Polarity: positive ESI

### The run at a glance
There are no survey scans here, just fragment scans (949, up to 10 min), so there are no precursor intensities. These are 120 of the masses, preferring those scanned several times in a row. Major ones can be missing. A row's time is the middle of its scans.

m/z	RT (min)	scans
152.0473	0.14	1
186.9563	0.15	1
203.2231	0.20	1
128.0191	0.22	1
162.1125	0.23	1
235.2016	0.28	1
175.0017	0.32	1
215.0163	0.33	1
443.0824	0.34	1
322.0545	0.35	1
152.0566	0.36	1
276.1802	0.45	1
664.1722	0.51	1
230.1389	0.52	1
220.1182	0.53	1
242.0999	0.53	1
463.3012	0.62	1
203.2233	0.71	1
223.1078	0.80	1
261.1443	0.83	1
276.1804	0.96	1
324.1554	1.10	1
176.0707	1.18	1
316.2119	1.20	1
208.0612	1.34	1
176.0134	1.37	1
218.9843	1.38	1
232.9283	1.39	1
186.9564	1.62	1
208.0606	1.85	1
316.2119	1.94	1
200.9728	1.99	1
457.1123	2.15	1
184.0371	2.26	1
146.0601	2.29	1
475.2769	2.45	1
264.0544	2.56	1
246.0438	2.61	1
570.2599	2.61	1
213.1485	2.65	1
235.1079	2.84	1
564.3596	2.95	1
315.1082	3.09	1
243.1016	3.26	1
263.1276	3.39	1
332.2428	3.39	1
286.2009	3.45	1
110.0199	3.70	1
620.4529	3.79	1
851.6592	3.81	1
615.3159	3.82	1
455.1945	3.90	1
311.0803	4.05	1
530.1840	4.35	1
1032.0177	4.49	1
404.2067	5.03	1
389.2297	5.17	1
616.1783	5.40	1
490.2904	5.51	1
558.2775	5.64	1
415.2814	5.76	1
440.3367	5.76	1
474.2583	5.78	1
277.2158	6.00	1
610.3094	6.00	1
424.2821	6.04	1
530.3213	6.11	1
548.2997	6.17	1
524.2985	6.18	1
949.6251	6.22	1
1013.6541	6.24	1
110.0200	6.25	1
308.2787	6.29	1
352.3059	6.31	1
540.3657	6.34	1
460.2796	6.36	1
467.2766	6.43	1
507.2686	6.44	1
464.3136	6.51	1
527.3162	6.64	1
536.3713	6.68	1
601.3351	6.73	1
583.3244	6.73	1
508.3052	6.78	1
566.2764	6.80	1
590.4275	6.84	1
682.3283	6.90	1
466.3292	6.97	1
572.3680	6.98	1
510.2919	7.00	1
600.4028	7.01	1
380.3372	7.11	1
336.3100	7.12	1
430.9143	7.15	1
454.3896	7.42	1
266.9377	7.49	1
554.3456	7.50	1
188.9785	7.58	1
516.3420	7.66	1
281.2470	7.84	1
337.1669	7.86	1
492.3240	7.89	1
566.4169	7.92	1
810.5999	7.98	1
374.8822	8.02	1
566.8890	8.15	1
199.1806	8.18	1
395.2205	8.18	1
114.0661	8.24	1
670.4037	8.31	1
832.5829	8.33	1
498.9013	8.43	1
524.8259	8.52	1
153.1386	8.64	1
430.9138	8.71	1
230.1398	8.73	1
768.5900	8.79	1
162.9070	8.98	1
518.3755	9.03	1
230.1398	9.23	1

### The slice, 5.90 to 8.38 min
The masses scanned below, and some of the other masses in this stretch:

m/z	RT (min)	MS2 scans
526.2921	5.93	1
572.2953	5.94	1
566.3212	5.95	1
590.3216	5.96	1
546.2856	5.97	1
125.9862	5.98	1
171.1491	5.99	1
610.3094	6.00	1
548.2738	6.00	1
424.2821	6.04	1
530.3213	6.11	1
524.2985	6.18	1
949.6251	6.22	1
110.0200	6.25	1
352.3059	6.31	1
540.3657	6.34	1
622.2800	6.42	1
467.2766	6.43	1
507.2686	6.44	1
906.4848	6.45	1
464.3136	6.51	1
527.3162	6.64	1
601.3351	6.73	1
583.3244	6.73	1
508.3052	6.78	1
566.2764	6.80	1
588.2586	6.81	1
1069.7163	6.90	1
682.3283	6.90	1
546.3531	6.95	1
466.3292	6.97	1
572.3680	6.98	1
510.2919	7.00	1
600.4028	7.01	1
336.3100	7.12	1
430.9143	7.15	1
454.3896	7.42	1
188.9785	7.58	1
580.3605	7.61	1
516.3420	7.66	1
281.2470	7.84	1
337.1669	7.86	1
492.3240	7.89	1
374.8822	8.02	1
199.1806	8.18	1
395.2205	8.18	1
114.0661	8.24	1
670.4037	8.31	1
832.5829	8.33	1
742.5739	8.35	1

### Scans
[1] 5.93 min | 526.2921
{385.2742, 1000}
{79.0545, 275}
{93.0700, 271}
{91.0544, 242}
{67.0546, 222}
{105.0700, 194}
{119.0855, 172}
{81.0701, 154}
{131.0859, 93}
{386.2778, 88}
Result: [M+H]+ of LPE 22:6, C27H44NO7P (rule-based lipid annotation).
Peak formulas, by exact mass: 385.2742 = C25H37O3+ | 131.0859 = C10H11+ | 119.0855 = C9H11+ | 105.0700 = C8H9+ | 93.0700 = C7H9+ | 91.0544 = C7H7+ | 81.0701 = C6H9+ | 79.0545 = C6H7+ | 67.0546 = C5H7+

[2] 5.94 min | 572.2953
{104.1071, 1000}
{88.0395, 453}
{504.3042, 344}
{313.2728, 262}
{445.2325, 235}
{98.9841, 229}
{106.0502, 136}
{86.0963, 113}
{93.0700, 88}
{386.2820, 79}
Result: Tentatively the lipid LPS 22:5 (C28H46NO9P, [M+H]+). This scan alone may not settle the call. Confidence 0.62.
Peak formulas, by exact mass: 386.2820 = C21H41NO3P+ | 313.2728 = C19H37O3+ | 106.0502 = C3H8NO3+ | 104.1071 = C5H14NO+ | 98.9841 = H4O4P+ | 93.0700 = C7H9+ | 88.0395 = C3H6NO2+ | 86.0963 = C5H12N+

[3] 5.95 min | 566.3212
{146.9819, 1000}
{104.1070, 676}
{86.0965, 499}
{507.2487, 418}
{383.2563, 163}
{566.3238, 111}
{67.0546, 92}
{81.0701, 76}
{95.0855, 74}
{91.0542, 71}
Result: C28H50NNaO7P+; most likely C28H50NO7P as [M+Na]+. No structure assigned. Confidence 0.98.
Peak formulas, by exact mass: 566.3238 = C28H50NNaO7P+ precursor | 507.2487 = C25H41NaO7P+ (loss of C3H9N) | 146.9819 = C2H5NaO4P+ | 104.1070 = C5H14NO+ | 95.0855 = C7H11+ | 91.0542 = C7H7+ | 86.0965 = C5H12N+ | 81.0701 = C6H9+ | 67.0546 = C5H7+

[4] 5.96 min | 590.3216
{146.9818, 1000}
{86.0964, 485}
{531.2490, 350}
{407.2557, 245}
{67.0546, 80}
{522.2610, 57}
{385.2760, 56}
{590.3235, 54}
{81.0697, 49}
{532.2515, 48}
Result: Tentatively the lipid LPC 22:6 (C30H50NO7P, [M+Na]+). Confidence 0.58.
Peak formulas, by exact mass: 590.3235 = C30H50NNaO7P+ precursor | 531.2490 = C27H41NaO7P+ (loss of C3H9N) | 146.9818 = C2H5NaO4P+ | 86.0964 = C5H12N+ | 81.0697 = C6H9+ | 67.0546 = C5H7+

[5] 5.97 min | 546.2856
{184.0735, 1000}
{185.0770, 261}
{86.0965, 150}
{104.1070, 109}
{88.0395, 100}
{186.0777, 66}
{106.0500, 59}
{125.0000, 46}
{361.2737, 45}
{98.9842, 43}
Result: Tentatively the lipid LPS 20:4 (C26H44NO9P, [M+H]+). Confidence 0.63.
Peak formulas, by exact mass: 361.2737 = C23H37O3+ | 184.0735 = C5H15NO4P+ | 125.0000 = C2H6O4P+ | 106.0500 = C3H8NO3+ | 104.1070 = C5H14NO+ | 98.9842 = H4O4P+ | 88.0395 = C3H6NO2+ | 86.0965 = C5H12N+

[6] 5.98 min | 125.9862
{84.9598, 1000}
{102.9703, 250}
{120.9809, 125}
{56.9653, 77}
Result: Reads as calcium adduct ion (CaC3H4NO2+). Confidence 0.65.

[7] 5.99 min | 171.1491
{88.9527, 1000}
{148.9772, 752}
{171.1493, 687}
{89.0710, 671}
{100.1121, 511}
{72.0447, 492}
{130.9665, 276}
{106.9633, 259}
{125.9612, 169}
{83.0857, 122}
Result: C9H19N2O+; most likely C9H18N2O as [M+H]+. No structure assigned. Some main peaks are unassigned, so the spectrum may be mixed.

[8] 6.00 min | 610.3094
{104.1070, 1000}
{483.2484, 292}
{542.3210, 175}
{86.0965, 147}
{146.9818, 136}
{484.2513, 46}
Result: Small ions: 104.1070 C5H14NO+, 86.0965 C5H12N+. Possible markers: 104.1070 (choline).

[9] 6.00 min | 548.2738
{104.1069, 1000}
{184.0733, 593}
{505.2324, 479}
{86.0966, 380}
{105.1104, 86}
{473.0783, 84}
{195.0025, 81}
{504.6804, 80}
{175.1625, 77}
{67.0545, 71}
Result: Comes out with scan 1, and together they fit one molecule, C27H44NO7P, as [M+H]+ there and [M+Na]+ here. Tentatively the lipid LPE 22:6 (C27H44NO7P, [M+Na]+). Confidence 0.55.
Peak formulas, by exact mass: 505.2324 = C25H39NaO7P+ (loss of C2H5N) | 195.0025 = C3H9NaO6P+ | 104.1069 = C5H14NO+ | 86.0966 = C5H12N+ | 67.0545 = C5H7+

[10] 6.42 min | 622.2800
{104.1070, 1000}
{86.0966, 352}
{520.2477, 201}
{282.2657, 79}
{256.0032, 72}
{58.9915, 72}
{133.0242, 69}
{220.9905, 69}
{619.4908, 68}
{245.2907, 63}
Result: Small ions: 104.1070 C5H14NO+, 86.0966 C5H12N+. Possible markers: 104.1070 (choline), 86.0966 (leucine or isoleucine immonium).

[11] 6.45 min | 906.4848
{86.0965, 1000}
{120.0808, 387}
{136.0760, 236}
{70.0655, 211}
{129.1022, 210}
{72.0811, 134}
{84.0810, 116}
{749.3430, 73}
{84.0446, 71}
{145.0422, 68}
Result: Small ions: 136.0760 C8H10NO+, 129.1022 C6H13N2O+, 120.0808 C8H10N+, 86.0965 C5H12N+, 84.0810 C5H10N+, 84.0446 C4H6NO+, 72.0811 C4H10N+, 70.0655 C4H8N+. Possible markers: 136.0760 (tyrosine immonium), 120.0808 (phenylalanine immonium), 86.0965 (leucine or isoleucine immonium).

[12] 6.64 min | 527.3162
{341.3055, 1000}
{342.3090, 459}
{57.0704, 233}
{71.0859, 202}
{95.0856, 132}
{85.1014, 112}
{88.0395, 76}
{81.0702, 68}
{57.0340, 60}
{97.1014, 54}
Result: Tentative composition C24H49NO9P+. What was isolated is the M+1 isotope of that ion. Confidence 0.78.

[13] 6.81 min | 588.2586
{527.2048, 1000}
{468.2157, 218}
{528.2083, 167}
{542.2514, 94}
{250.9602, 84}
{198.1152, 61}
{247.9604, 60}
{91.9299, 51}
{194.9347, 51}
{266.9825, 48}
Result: Formula candidates: C26H42N3O10S+, score 0.11.

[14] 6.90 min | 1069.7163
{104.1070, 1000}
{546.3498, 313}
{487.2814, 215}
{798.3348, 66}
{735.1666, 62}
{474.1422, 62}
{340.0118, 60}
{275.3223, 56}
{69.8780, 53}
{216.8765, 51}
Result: Likely the lipid PC O-18:0 (C26H54NO7P, [2M+Na]+). This ion alone may not settle the call. Confidence 0.78.
Peak formulas, by exact mass: 104.1070 = C5H14NO+

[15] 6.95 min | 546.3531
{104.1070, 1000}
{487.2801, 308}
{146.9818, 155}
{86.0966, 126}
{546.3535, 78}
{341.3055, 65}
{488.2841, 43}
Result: Appears at about the same time as scan 14, and together they fit one molecule, C26H54NO7P, as [2M+Na]+ there and [M+Na]+ here. LPC 18:0, C26H54NO7P, [M+Na]+ (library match). Branching and the place of the chain on the backbone are not determined.
Peak formulas, by exact mass: 546.3535 = C26H54NNaO7P+ precursor | 487.2801 = C23H45NaO7P+ (loss of C3H9N) | 341.3055 = C21H41O3+ | 146.9818 = C2H5NaO4P+ | 104.1070 = C5H14NO+ | 86.0966 = C5H12N+

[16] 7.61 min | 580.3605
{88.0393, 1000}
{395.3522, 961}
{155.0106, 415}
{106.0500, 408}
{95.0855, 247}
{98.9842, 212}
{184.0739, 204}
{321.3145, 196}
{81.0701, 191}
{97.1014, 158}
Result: Tentatively the lipid LPS 22:1 (C28H54NO9P, [M+H]+). Confidence 0.57.
Peak formulas, by exact mass: 395.3522 = C25H47O3+ | 321.3145 = C22H41O+ | 184.0739 = C5H15NO4P+ | 155.0106 = C3H8O5P+ | 106.0500 = C3H8NO3+ | 98.9842 = H4O4P+ | 97.1014 = C7H13+ | 95.0855 = C7H11+ | 88.0393 = C3H6NO2+ | 81.0701 = C6H9+

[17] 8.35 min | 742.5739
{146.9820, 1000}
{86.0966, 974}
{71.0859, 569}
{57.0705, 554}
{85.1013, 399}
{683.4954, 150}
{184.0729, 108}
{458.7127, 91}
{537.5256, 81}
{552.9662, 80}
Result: C40H82NNaO7P+; most likely C40H82NO7P as [M+Na]+. No structure assigned. Confidence 0.85.
Peak formulas, by exact mass: 537.5256 = C35H69O3+ | 146.9820 = C2H5NaO4P+ | 86.0966 = C5H12N+ | 85.1013 = C6H13+ | 71.0859 = C5H11+ | 57.0705 = C4H9+

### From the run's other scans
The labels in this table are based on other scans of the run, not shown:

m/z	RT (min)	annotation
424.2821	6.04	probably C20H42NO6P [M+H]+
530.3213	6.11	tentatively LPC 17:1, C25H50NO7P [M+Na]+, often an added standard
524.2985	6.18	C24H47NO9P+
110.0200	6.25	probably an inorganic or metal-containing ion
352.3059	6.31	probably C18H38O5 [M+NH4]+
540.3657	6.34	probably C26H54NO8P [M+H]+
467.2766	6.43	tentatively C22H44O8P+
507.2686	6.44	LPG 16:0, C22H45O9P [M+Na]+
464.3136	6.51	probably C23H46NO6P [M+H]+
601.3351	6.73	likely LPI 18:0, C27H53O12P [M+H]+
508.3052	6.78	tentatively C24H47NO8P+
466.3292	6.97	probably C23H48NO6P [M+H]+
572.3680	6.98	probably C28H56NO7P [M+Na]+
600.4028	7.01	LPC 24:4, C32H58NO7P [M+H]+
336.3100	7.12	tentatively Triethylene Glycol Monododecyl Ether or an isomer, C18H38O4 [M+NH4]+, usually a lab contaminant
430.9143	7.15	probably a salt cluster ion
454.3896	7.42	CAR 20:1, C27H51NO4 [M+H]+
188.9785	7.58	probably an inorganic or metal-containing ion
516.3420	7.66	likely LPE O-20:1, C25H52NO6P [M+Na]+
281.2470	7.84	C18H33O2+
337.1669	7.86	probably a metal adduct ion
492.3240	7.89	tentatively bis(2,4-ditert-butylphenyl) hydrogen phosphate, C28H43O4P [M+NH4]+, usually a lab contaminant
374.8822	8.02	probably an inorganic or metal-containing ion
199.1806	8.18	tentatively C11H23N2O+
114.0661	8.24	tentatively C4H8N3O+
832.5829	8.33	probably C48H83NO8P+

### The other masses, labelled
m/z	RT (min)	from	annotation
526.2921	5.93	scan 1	LPE 22:6, C27H44NO7P [M+H]+
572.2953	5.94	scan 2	tentatively LPS 22:5, C28H46NO9P [M+H]+
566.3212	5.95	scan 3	probably C28H50NO7P [M+Na]+
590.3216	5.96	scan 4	tentatively LPC 22:6, C30H50NO7P [M+Na]+
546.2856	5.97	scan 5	tentatively LPS 20:4, C26H44NO9P [M+H]+
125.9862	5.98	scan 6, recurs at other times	probably a calcium adduct ion (perhaps background, or a peak's tail)
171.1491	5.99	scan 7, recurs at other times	probably C9H18N2O [M+H]+ (the spectrum may be mixed) (perhaps background, or a peak's tail)
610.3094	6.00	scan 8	unknown
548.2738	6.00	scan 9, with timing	probably [M+Na]+ of the molecule that gives 526.2921 (LPE 22:6)
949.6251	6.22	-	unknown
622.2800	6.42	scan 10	unknown
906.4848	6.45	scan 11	unknown
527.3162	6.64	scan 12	perhaps an isotope peak of C24H49NO9P+
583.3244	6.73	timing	probably [M+H-H2O]+ of the molecule that gives 601.3351 (likely LPI 18:0)
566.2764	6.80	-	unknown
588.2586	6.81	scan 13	unknown
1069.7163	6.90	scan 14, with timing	probably [2M+Na]+ of the molecule that gives 546.3531 (putatively LPC 18:0)
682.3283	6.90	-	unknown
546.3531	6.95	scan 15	putatively LPC 18:0, C26H54NO7P [M+Na]+
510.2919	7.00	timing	probably [M+2Na-H]+ of the molecule that gives 466.3292 (C23H48NO6P)
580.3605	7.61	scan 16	tentatively LPS 22:1, C28H54NO9P [M+H]+
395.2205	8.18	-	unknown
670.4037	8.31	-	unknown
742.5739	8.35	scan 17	probably C40H82NO7P [M+Na]+

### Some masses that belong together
- At 5.93 min, 2 masses probably come from one molecule, LPE 22:6 (C27H44NO7P): 526.2921 [M+H]+ and 548.2738 [M+Na]+.
- At 6.73 min, 2 masses probably come from one molecule, likely LPI 18:0 (C27H53O12P): 601.3351 [M+H]+ and 583.3244 [M+H-H2O]+.
- At 6.95 min, 2 masses probably come from one molecule, putatively LPC 18:0 (C26H54NO7P): 546.3531 [M+Na]+ and 1069.7163 [2M+Na]+.
- At 6.97 min, 2 masses probably come from one molecule, C23H48NO6P: 466.3292 [M+H]+ and 510.2919 [M+2Na-H]+.